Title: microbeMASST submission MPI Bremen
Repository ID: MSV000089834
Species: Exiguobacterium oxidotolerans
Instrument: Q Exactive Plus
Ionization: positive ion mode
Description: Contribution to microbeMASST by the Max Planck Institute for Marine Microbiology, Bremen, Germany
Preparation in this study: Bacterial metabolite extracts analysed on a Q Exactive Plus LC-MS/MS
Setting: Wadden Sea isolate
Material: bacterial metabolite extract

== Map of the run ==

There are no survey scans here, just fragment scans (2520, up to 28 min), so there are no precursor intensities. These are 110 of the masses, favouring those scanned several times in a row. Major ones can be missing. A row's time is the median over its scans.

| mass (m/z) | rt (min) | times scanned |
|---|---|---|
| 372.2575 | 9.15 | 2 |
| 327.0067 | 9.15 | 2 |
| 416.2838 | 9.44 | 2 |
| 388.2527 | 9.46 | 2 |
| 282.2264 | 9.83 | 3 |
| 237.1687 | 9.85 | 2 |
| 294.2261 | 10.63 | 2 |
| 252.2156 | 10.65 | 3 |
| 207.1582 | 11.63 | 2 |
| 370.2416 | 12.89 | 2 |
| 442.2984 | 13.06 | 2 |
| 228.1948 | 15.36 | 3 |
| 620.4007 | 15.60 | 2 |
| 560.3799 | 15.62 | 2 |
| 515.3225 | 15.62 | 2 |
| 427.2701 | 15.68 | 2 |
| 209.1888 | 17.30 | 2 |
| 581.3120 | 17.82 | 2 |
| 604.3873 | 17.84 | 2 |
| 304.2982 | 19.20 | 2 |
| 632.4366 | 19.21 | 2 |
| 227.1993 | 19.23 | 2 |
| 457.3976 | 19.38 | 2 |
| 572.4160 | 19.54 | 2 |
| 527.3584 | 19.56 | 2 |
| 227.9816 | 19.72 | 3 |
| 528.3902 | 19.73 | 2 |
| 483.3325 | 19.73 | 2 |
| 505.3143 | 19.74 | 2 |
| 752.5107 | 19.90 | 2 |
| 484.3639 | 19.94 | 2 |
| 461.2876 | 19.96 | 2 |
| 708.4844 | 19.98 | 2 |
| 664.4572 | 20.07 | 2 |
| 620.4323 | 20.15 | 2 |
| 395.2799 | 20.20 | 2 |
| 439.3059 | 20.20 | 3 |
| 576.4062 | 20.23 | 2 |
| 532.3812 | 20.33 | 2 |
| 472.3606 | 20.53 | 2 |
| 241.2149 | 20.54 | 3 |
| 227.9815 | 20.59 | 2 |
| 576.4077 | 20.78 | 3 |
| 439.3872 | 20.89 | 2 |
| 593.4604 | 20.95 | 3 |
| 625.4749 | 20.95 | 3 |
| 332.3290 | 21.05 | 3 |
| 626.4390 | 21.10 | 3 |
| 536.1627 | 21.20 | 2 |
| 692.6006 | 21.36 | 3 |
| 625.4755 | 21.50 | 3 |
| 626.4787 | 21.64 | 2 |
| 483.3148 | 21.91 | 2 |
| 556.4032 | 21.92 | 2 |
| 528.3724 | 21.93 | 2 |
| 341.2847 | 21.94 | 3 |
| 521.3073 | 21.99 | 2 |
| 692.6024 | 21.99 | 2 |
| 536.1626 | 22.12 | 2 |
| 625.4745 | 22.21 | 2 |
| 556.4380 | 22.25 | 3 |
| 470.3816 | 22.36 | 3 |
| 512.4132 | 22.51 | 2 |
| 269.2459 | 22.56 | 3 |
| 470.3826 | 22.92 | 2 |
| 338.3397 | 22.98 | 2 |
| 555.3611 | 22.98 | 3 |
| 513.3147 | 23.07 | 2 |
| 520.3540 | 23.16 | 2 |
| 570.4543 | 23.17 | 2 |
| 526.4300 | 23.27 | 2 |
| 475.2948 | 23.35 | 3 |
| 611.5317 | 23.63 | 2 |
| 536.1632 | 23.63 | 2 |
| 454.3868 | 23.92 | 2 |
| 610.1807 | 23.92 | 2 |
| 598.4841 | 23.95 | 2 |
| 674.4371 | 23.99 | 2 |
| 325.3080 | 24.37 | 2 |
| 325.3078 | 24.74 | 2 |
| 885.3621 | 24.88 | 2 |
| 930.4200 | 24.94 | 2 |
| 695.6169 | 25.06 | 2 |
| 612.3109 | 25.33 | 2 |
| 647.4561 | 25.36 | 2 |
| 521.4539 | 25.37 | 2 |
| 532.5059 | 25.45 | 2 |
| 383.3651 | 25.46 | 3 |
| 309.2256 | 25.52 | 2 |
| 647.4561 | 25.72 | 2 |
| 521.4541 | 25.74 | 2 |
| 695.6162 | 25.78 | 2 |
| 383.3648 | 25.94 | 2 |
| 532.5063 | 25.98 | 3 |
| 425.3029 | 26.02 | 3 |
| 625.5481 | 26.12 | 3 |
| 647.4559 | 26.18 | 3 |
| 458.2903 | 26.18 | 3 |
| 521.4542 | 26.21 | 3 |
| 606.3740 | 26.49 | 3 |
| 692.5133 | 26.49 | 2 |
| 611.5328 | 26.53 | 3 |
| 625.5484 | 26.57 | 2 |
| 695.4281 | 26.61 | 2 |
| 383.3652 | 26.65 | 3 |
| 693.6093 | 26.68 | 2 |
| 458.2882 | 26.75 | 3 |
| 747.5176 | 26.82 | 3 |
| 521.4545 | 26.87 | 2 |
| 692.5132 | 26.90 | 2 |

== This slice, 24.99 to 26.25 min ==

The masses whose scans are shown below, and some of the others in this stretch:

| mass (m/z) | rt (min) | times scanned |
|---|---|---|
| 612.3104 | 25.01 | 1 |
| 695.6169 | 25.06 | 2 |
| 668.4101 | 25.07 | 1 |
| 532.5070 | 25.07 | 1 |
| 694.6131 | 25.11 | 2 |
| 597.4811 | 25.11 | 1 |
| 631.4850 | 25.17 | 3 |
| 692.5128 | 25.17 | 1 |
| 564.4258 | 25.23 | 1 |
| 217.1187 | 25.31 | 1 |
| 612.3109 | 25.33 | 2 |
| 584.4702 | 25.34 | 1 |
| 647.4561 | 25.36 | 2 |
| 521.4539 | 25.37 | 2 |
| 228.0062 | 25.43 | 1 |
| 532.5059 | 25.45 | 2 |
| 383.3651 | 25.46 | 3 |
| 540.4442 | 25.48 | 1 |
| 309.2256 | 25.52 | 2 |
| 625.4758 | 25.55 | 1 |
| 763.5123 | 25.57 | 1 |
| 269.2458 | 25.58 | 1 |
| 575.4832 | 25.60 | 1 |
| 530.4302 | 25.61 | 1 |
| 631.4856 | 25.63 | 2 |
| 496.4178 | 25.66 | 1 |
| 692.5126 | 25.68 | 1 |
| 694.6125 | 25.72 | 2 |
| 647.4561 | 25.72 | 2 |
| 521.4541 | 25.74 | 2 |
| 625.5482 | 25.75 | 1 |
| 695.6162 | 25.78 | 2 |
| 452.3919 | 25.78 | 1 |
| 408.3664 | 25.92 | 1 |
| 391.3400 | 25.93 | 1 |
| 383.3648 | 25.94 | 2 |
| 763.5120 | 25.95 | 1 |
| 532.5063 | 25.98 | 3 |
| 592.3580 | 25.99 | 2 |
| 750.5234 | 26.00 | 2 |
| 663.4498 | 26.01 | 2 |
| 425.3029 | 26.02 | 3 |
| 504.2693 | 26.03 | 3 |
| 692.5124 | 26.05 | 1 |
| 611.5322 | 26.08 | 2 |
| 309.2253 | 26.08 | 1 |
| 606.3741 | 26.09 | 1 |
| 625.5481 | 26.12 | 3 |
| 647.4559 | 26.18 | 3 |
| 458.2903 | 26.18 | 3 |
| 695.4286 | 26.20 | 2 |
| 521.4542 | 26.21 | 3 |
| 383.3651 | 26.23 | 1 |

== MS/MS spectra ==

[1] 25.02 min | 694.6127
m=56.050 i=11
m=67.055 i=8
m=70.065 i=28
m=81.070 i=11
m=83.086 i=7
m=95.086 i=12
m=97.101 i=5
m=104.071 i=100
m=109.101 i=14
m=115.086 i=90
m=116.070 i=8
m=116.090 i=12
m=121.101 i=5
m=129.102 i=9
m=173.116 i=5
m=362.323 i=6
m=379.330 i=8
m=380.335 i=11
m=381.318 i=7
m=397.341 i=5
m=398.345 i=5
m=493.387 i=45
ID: Ion C42H81N2O5+, likely [M+H]+ of C42H80N2O5; structure open. What was isolated is the M+1 isotope of that ion. Confidence 0.81.

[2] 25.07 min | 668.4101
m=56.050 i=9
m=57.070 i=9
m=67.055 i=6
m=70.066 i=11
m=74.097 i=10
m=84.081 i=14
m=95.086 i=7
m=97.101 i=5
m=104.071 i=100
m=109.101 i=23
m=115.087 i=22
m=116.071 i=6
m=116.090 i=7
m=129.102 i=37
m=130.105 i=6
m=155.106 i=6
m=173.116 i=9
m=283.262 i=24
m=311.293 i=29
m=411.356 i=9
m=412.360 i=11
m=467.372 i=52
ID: Small ions: 155.106 C9H15O2+, 129.102 C6H13N2O+, 116.071 C5H10NO2+, 115.087 C5H11N2O+, 109.101 C8H13+, 104.071 C4H10NO2+, 97.101 C7H13+, 95.086 C7H11+, 84.081 C5H10N+, 74.097 C4H12N+, 70.066 C4H8N+, 67.055 C5H7+.

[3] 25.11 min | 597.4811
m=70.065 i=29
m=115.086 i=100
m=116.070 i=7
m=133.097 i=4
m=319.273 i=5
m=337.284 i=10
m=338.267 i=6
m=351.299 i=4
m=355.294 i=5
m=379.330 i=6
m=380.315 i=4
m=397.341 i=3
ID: Ion formula probably C34H65N2O6+. Confidence 0.64.
Annotated peaks: 70.065 C4H8N+; 115.086 C5H11N2O+; 116.070 C5H10NO2+; 319.273 C20H35N2O+; 337.284 C20H37N2O2+; 351.299 C21H39N2O2+; 355.294 C20H39N2O3+; 379.330 C23H43N2O2+

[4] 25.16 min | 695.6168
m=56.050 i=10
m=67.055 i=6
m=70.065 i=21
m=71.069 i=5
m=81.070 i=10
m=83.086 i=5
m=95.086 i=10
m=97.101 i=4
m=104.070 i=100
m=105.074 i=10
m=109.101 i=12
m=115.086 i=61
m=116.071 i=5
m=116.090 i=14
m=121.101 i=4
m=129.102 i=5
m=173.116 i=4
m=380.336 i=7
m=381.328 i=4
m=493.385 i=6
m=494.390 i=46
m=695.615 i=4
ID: Small ions: 129.102 C6H13N2O+, 115.086 C5H11N2O+, 109.101 C8H13+, 104.070 C4H10NO2+, 95.086 C7H11+, 81.070 C6H9+, 70.065 C4H8N+, 67.055 C5H7+. Often a marker: 70.065 (proline immonium); isomers are possible.

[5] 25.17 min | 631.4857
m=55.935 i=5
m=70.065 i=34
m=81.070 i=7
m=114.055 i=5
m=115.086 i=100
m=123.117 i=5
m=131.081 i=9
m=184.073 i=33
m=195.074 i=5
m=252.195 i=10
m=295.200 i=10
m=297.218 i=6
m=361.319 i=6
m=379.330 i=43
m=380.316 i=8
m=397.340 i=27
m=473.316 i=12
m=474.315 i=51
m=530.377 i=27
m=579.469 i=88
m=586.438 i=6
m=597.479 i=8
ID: Small ions: 131.081 C5H11N2O2+, 115.086 C5H11N2O+, 114.055 C5H8NO2+, 81.070 C6H9+, 70.065 C4H8N+. Often a marker: 70.065 (proline immonium); isomers are possible.

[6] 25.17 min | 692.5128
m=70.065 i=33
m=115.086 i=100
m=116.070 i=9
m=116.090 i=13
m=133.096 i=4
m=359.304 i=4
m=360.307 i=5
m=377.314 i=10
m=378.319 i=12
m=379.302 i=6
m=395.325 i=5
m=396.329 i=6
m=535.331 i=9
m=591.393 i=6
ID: Small ions: 116.070 C5H10NO2+, 115.086 C5H11N2O+, 70.065 C4H8N+. Often a marker: 70.065 (proline immonium); isomers are possible.

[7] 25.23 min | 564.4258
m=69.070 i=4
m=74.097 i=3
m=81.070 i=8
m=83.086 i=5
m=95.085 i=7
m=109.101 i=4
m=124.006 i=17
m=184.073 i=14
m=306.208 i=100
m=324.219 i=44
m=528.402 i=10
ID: Ion C30H62NO6S+, likely [M+H]+ of C30H61NO6S; structure open. Confidence 0.97.
Structure candidates for C30H61NO6S [M+H]+, most likely first: CCCCCCCCCCCCCC(O)C(=O)NC(CS(=O)(=O)O)C(O)CCCCCCCCCCCC: 0.13; something else: 0.87
Annotated peaks: 81.070 C6H9+; 83.086 C6H11+; 95.085 C7H11+; 109.101 C8H13+; 124.006 C2H6NO3S+; 306.208 C15H32NO3S+; 324.219 C15H34NO4S+

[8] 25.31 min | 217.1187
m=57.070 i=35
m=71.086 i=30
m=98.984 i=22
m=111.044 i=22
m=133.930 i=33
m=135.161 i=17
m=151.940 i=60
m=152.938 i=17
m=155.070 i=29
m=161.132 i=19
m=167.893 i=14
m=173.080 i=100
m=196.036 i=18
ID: Small ions: 161.132 C12H17+, 155.070 C8H11O3+, 111.044 C6H7O2+, 71.086 C5H11+, 57.070 C4H9+.

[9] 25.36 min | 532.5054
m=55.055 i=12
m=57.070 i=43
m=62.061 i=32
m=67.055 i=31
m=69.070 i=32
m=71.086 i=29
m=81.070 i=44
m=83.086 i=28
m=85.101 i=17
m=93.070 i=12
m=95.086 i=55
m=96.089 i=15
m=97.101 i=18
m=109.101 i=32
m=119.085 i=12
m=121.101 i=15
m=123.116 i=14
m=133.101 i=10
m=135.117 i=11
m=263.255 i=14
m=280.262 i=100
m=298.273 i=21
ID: Tentatively the lipid Cer 35:1;O3 (C35H69NO4, [M+H-2H2O]+). Confidence 0.50.
Annotated peaks: 55.055 C4H7+; 57.070 C4H9+; 62.061 C2H8NO+; 67.055 C5H7+; 69.070 C5H9+; 71.086 C5H11+; 81.070 C6H9+; 83.086 C6H11+; 85.101 C6H13+; 93.070 C7H9+; 95.086 C7H11+; 97.101 C7H13+; 109.101 C8H13+; 119.085 C9H11+; 121.101 C9H13+; 123.116 C9H15+; 133.101 C10H13+; 135.117 C10H15+; 280.262 C18H34NO+; 298.273 C18H36NO2+

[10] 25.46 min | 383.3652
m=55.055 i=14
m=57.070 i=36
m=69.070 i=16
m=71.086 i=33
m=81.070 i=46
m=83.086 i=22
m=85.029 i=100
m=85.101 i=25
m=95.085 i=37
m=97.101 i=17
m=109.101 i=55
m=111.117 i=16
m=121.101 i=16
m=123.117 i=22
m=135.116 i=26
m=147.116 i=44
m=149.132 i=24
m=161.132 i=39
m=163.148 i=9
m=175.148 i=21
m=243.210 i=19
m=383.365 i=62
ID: Composition C28H47+; not identified further. Confidence 0.95.
Structure candidates for C28H48O [M+H-H2O]+, most likely first: Campesterol, CC(C)C(C)CCC(C)C1CCC2C3CC=C4CC(O)CCC4(C)C3CCC12C: 0.14; something else: 0.86
Annotated peaks: 55.055 C4H7+; 57.070 C4H9+; 69.070 C5H9+; 71.086 C5H11+; 81.070 C6H9+; 83.086 C6H11+; 85.101 C6H13+; 95.085 C7H11+; 97.101 C7H13+; 109.101 C8H13+; 111.117 C8H15+; 121.101 C9H13+; 123.117 C9H15+; 135.116 C10H15+; 147.116 C11H15+; 149.132 C11H17+; 161.132 C12H17+; 163.148 C12H19+; 175.148 C13H19+; 243.210 C18H27+ (loss of C10H20); 383.365 C28H47+ precursor

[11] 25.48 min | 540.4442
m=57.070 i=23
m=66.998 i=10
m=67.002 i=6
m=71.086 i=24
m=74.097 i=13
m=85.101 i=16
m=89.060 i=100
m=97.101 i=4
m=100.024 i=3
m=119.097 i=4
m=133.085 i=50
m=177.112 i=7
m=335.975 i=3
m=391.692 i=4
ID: Ion C28H62NO8+, likely [M+NH4]+ of C28H58O8; structure open. Confidence 0.96. Class: Organooxygen compounds.
Structure candidates for C28H58O8 [M+NH4]+, most likely first: CCCCCCCCCCCCCCOCCOCCOCCOCCOCCOCCOCCO: 0.57; something else: 0.43
Annotated peaks: 57.070 C4H9+; 71.086 C5H11+; 85.101 C6H13+

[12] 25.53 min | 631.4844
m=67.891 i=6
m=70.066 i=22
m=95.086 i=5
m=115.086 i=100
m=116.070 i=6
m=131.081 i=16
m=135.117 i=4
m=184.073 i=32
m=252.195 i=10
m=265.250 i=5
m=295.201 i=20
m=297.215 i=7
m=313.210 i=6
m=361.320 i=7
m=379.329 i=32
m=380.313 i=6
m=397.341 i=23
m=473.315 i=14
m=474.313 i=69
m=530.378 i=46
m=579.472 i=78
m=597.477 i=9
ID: Small ions: 131.081 C5H11N2O2+, 116.070 C5H10NO2+, 115.086 C5H11N2O+, 70.066 C4H8N+. Often a marker: 70.066 (proline immonium); isomers are possible.

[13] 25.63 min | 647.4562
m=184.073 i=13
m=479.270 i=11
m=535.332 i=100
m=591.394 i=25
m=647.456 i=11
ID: Composition C35H64N2NaO7+; not identified further. Another ion of the same compound would help confirm this.

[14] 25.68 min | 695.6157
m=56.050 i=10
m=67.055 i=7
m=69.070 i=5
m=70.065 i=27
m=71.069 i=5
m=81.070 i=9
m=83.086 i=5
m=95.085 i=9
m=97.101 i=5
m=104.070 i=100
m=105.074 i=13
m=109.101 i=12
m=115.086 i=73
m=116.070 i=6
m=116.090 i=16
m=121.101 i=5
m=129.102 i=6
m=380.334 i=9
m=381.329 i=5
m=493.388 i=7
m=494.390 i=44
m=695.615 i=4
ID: Small ions: 129.102 C6H13N2O+, 116.070 C5H10NO2+, 115.086 C5H11N2O+, 109.101 C8H13+, 104.070 C4H10NO2+, 97.101 C7H13+, 95.085 C7H11+, 81.070 C6H9+, 70.065 C4H8N+, 69.070 C5H9+, 67.055 C5H7+. Often a marker: 70.065 (proline immonium); isomers are possible.

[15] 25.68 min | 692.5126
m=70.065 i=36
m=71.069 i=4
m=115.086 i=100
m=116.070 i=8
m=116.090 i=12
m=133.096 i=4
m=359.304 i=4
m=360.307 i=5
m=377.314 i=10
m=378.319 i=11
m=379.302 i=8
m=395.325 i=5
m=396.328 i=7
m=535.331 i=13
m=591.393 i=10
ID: Small ions: 116.070 C5H10NO2+, 115.086 C5H11N2O+, 70.065 C4H8N+. Often a marker: 70.065 (proline immonium); isomers are possible.

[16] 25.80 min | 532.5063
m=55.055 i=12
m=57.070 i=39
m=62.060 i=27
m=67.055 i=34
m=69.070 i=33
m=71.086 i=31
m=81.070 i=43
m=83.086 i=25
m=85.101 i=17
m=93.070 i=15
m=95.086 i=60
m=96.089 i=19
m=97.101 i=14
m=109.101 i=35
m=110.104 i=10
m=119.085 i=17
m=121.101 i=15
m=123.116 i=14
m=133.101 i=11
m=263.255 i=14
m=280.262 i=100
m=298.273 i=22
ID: Tentatively the lipid Cer 35:1;O3 (C35H69NO4, [M+H-2H2O]+). Confidence 0.50.
Annotated peaks: 55.055 C4H7+; 57.070 C4H9+; 62.060 C2H8NO+; 67.055 C5H7+; 69.070 C5H9+; 71.086 C5H11+; 81.070 C6H9+; 83.086 C6H11+; 85.101 C6H13+; 93.070 C7H9+; 95.086 C7H11+; 97.101 C7H13+; 109.101 C8H13+; 119.085 C9H11+; 121.101 C9H13+; 123.116 C9H15+; 133.101 C10H13+; 280.262 C18H34NO+; 298.273 C18H36NO2+

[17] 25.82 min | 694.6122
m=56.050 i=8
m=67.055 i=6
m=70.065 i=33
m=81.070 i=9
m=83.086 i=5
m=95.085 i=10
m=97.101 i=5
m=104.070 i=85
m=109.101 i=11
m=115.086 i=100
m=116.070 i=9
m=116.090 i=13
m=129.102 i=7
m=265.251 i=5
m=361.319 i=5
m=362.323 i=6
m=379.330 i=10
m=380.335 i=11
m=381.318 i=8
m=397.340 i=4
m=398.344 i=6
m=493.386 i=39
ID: Ion C42H81N2O5+, likely [M+H]+ of C42H80N2O5; structure open. What was isolated is the M+1 isotope of that ion. Confidence 0.83.

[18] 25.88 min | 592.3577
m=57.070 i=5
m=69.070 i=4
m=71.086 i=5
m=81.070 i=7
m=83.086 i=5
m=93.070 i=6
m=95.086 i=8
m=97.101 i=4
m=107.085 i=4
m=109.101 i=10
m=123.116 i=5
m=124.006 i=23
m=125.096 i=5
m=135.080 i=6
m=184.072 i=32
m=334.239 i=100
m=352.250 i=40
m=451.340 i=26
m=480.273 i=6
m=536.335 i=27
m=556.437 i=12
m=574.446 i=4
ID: Composition C29H55NO9P+; not identified further. This scan alone may not settle the call.

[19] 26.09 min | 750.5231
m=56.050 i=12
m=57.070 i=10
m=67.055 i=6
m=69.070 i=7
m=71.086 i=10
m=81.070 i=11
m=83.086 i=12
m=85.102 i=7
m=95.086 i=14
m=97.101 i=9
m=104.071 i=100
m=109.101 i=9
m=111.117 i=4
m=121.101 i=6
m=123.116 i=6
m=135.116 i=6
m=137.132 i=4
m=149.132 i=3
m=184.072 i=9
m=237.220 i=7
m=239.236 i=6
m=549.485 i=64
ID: Tentatively the lipid PS 33:0 (C39H76NO10P, [M+H]+). Confidence 0.51.
Annotated peaks: 56.050 C3H6N+; 57.070 C4H9+; 67.055 C5H7+; 69.070 C5H9+; 71.086 C5H11+; 81.070 C6H9+; 83.086 C6H11+; 85.102 C6H13+; 95.086 C7H11+; 97.101 C7H13+; 104.071 C4H10NO2+; 109.101 C8H13+; 111.117 C8H15+; 121.101 C9H13+; 123.116 C9H15+; 135.116 C10H15+; 184.072 C5H15NO4P+; 237.220 C16H29O+; 239.236 C16H31O+; 549.485 C35H65O4+

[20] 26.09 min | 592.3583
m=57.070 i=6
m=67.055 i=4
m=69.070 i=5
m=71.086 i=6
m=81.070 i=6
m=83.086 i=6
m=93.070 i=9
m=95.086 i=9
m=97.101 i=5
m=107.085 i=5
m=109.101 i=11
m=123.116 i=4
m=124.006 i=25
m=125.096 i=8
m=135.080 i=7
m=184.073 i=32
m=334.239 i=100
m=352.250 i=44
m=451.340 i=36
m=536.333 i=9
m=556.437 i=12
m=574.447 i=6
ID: Ion formula probably C29H55NO9P+. This scan alone may not settle the call.

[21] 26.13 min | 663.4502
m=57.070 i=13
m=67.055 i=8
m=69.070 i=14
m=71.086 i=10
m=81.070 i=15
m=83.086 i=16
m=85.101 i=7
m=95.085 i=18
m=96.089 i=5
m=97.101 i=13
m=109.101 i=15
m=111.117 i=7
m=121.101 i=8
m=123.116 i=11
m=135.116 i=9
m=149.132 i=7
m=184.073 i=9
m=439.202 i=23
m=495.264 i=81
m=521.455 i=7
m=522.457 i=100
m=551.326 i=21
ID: Composition C42H64O4P+; not identified further. Confidence 0.98.
Annotated peaks: 57.070 C4H9+; 67.055 C5H7+; 69.070 C5H9+; 71.086 C5H11+; 81.070 C6H9+; 83.086 C6H11+; 85.101 C6H13+; 95.085 C7H11+; 97.101 C7H13+; 109.101 C8H13+; 111.117 C8H15+; 121.101 C9H13+; 123.116 C9H15+; 135.116 C10H15+; 149.132 C11H17+; 439.202 C26H32O4P+; 495.264 C30H40O4P+ (loss of C12H24); 551.326 C34H48O4P+ (loss of C8H16)

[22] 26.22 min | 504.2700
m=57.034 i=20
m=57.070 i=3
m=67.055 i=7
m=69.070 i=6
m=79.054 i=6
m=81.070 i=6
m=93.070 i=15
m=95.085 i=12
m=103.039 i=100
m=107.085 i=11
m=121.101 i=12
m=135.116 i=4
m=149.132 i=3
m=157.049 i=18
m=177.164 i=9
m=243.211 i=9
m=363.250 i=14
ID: Ion formula probably C24H43NO8P+. Confidence 0.81.
Annotated peaks: 57.034 C3H5O+; 67.055 C5H7+; 69.070 C5H9+; 79.054 C6H7+; 81.070 C6H9+; 93.070 C7H9+; 95.085 C7H11+; 103.039 C4H7O3+; 107.085 C8H11+; 121.101 C9H13+; 157.049 C7H9O4+; 177.164 C13H21+; 243.211 C18H27+

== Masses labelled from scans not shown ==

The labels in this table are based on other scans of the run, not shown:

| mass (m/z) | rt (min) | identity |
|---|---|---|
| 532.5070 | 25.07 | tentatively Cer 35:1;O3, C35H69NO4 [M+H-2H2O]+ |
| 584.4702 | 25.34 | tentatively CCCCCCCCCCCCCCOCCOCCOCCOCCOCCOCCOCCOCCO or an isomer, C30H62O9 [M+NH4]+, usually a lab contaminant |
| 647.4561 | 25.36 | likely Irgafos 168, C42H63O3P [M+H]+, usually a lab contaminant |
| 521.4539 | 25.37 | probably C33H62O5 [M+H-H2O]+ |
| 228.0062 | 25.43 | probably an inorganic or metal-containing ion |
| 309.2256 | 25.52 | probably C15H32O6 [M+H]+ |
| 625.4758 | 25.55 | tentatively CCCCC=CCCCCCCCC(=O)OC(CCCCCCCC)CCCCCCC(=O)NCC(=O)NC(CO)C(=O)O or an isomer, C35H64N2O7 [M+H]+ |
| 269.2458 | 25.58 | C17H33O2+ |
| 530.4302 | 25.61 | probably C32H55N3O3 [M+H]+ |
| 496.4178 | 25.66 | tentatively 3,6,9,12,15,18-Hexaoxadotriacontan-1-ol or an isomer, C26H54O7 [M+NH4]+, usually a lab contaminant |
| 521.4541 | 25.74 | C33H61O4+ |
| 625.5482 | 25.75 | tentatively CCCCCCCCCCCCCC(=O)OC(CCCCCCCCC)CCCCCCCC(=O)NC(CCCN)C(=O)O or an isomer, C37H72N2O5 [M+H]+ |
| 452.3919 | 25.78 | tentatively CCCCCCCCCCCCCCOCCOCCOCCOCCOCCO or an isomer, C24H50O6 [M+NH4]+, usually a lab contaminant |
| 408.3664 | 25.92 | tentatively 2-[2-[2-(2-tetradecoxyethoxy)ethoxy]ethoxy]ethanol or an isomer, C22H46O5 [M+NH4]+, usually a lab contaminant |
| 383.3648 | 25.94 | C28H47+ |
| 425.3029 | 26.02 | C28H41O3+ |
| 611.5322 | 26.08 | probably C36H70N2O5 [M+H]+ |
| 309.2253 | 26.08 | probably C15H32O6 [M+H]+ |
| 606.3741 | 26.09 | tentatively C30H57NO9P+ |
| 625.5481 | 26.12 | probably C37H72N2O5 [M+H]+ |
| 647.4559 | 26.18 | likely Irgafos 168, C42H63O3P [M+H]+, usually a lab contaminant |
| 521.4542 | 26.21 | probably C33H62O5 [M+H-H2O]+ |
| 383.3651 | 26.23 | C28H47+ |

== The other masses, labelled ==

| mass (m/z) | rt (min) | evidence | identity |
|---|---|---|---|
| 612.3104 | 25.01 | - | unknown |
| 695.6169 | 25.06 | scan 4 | unknown |
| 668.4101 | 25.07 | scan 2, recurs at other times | unknown (perhaps background, or a peak's tail) |
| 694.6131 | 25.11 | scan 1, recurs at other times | perhaps an isotope peak of C42H81N2O5+ (perhaps background, or a peak's tail) |
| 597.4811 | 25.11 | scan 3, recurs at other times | tentatively C34H65N2O6+ (perhaps background, or a peak's tail) |
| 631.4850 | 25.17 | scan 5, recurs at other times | unknown (perhaps background, or a peak's tail) |
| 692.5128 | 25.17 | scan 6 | unknown |
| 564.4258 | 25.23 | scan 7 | probably C30H61NO6S [M+H]+ |
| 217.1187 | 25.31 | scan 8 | unknown |
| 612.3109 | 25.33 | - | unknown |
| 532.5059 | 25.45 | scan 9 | tentatively Cer 35:1;O3, C35H69NO4 [M+H-2H2O]+ |
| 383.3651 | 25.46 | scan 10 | C28H47+ |
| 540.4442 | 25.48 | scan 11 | probably C28H58O8 [M+NH4]+, in a PEG-type series, so probably a contaminant |
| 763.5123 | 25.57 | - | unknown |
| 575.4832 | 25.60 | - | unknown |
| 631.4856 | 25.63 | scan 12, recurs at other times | unknown (perhaps background, or a peak's tail) |
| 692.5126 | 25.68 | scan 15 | unknown |
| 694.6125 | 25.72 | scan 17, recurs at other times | perhaps an isotope peak of C42H81N2O5+ (perhaps background, or a peak's tail) |
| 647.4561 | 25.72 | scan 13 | probably C35H64N2NaO7+ |
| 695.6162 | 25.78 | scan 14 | unknown |
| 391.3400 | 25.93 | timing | probably [M+H]+ of the molecule that gives 408.3664 (C22H46O5), usually a lab contaminant |
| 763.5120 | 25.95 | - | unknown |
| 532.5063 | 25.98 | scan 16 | tentatively Cer 35:1;O3, C35H69NO4 [M+H-2H2O]+ |
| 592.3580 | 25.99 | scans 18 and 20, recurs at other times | probably C29H55NO9P+ (perhaps background, or a peak's tail) |
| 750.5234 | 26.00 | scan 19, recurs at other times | tentatively PS 33:0, C39H76NO10P [M+H]+ (perhaps background, or a peak's tail) |
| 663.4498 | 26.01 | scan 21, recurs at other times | C42H64O4P+ (perhaps background, or a peak's tail) |
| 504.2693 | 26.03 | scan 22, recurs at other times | tentatively C24H43NO8P+ (perhaps background, or a peak's tail) |
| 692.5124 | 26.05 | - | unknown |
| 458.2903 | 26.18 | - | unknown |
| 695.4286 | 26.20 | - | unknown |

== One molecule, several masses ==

- At 25.92 min, 2 masses probably come from one molecule, tentatively 2-[2-[2-(2-tetradecoxyethoxy)ethoxy]ethoxy]ethanol or an isomer (C22H46O5), usually a lab contaminant: 408.3664 [M+NH4]+ and 391.3400 [M+H]+.